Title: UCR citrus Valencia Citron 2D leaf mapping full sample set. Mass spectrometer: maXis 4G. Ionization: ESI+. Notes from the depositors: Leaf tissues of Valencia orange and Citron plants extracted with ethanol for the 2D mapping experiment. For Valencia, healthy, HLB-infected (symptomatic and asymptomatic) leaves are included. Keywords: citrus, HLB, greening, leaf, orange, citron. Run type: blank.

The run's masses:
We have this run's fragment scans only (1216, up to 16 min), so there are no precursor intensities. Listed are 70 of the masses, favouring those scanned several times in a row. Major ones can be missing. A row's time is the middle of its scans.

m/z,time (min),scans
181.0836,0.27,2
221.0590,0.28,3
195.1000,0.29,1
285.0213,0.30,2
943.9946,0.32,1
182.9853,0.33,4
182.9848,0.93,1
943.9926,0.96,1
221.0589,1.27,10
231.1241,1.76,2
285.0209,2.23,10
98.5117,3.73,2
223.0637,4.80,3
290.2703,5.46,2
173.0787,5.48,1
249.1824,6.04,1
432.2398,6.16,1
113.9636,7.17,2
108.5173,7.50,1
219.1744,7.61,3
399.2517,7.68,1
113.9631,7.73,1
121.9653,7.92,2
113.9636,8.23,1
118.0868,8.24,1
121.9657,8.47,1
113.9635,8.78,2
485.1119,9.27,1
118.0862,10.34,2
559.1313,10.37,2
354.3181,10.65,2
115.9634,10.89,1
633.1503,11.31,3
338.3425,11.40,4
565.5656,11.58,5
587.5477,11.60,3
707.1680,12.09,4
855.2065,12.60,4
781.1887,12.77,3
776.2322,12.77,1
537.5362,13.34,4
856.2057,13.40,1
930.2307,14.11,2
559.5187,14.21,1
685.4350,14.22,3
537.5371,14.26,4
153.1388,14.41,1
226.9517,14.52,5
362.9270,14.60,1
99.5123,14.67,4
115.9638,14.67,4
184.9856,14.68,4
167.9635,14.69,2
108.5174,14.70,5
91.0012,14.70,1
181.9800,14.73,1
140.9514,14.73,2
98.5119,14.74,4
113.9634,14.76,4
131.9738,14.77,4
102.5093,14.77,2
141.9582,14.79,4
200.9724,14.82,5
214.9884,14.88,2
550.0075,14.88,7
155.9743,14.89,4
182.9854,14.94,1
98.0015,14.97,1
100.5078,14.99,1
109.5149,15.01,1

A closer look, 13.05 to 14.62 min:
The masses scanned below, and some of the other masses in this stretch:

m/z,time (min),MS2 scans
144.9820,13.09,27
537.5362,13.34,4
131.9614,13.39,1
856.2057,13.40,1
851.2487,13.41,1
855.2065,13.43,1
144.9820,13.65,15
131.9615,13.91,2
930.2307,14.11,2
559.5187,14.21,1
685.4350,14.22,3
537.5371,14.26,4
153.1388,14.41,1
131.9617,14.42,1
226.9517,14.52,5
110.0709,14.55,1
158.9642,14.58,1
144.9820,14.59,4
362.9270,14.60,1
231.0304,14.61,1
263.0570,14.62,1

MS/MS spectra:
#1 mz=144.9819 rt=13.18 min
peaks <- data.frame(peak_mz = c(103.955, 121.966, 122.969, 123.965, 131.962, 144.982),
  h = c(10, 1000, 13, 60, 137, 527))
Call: Likely inorganic or metal-containing ion. Confidence 0.80.

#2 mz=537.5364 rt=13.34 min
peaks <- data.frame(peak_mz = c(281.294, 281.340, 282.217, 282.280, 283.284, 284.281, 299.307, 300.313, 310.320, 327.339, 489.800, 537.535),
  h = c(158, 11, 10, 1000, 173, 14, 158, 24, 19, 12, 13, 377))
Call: Tentatively N-[2-(hexadecanoylamino)ethyl]hexadecanamide, CCCCCCCCCCCCCCCC(=O)NCCNC(=O)CCCCCCCCCCCCCCC or a related isomer (C34H68N2O2, [M+H]+). Confidence 0.68. Class: Fatty Acyls.
Assigned peaks:
- 281.294: C18H37N2+
- 282.280: C18H36NO+
- 537.535: C34H69N2O2+ (precursor)

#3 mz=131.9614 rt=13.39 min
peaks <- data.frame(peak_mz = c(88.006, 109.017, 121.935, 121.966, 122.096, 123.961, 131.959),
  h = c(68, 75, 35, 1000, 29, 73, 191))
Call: Likely inorganic or metal-containing ion. This scan alone may not settle the call. Confidence 0.77.

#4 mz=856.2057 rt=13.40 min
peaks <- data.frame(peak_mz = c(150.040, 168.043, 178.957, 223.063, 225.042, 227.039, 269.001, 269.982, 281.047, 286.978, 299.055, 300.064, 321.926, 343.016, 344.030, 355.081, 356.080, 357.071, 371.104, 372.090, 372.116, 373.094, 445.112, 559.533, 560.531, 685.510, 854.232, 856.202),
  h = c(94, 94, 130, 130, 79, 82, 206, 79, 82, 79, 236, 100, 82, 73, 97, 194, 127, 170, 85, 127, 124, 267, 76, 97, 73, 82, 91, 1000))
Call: Best ion formula, uncertain: C42H40NaO18+. The selected precursor is its M+1 isotope peak. Confidence 0.68.

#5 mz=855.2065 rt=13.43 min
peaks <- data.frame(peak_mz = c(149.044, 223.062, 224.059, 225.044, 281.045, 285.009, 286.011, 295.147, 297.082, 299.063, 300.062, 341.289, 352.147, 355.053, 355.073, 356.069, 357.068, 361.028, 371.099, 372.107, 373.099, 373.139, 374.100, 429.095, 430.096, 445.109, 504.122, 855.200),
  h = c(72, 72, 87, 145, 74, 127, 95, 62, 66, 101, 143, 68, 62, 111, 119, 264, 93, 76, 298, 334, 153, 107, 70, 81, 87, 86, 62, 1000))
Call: Best ion formula, uncertain: C42H40NaO18+. This scan alone may not settle the call. Confidence 0.71.
Assigned peaks:
- 149.044: C5H9O5+
- 281.045: C16H9O5+
- 285.009: C7H9O12+
- 297.082: C10H17O10+
- 371.099: C16H19O10+
- 373.139: C22H22NaO4+
- 855.200: C42H40NaO18+ (precursor)

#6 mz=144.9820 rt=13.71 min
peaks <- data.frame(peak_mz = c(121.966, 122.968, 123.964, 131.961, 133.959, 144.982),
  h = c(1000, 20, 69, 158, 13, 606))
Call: Likely inorganic or metal-containing ion. Confidence 0.80.

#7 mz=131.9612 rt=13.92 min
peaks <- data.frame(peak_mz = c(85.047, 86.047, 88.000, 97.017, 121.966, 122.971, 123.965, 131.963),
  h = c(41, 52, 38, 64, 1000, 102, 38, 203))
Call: Likely inorganic or metal-containing ion. This scan alone may not settle the call. Confidence 0.75.

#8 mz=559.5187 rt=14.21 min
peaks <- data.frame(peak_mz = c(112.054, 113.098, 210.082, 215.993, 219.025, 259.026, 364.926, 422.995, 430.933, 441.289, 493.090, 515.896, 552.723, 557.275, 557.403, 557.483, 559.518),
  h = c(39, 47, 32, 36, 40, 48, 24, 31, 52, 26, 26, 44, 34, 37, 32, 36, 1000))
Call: Ion formula C34H68N2NaO2+; adduct and structure open. This ion alone may not settle the call.

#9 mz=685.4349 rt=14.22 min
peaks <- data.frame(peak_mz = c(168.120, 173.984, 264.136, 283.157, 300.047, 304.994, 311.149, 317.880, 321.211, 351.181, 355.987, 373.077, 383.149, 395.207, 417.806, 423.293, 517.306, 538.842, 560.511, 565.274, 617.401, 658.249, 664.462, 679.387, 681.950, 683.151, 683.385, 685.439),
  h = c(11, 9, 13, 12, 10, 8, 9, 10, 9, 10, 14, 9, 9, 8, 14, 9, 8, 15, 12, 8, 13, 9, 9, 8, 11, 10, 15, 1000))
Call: Ion formula C42H63NaO4P+; adduct and structure open. This ion alone may not settle the call.

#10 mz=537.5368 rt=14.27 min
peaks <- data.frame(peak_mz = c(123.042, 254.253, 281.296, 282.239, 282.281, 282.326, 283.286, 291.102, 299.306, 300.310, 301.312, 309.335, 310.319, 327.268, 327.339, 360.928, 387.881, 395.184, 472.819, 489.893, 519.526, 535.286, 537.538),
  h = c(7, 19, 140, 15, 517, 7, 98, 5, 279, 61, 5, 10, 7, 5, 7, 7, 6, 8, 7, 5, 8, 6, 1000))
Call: Ion formula C34H69N2O2+; adduct and structure open. This scan alone may not settle the call.

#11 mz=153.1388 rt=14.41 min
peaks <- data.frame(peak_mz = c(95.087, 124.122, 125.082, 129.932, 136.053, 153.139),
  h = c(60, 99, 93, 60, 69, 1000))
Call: Best ion formula, uncertain: C9H17N2+.

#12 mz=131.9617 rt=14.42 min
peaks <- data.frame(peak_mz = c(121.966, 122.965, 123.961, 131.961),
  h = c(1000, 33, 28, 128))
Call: Likely inorganic or metal-containing ion. This scan alone may not settle the call. Confidence 0.71.

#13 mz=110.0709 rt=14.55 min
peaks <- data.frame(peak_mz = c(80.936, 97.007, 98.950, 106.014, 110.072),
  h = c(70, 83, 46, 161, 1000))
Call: Best ion formula, uncertain: C5H8N3+. This scan alone may not settle the call.

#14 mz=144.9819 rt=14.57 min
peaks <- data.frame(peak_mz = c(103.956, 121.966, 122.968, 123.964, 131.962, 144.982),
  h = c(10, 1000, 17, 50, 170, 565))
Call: Likely inorganic or metal-containing ion. Confidence 0.80.

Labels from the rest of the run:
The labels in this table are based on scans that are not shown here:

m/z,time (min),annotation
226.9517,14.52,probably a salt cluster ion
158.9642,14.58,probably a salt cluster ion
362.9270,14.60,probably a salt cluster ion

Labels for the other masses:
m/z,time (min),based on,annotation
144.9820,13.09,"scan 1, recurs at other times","probably an inorganic or metal-containing ion (perhaps background, or a peak's tail)"
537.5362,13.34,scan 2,"tentatively N-[2-(hexadecanoylamino)ethyl]hexadecanamide or an isomer, C34H68N2O2 [M+H]+, usually a lab contaminant"
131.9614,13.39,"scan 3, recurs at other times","probably an inorganic or metal-containing ion (perhaps background, or a peak's tail)"
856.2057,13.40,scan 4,perhaps an isotope peak of C42H40NaO18+
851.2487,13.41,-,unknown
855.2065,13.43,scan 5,tentatively C42H40NaO18+
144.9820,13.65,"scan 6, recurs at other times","probably an inorganic or metal-containing ion (perhaps background, or a peak's tail)"
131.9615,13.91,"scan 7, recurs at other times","probably an inorganic or metal-containing ion (perhaps background, or a peak's tail)"
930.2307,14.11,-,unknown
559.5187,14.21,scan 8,probably C34H68N2NaO2+
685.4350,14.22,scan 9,probably C42H63NaO4P+
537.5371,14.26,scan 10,probably C34H69N2O2+
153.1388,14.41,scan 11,tentatively C9H17N2+
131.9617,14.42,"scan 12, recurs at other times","probably an inorganic or metal-containing ion (perhaps background, or a peak's tail)"
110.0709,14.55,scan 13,tentatively C5H8N3+
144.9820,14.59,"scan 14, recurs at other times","probably an inorganic or metal-containing ion (perhaps background, or a peak's tail)"
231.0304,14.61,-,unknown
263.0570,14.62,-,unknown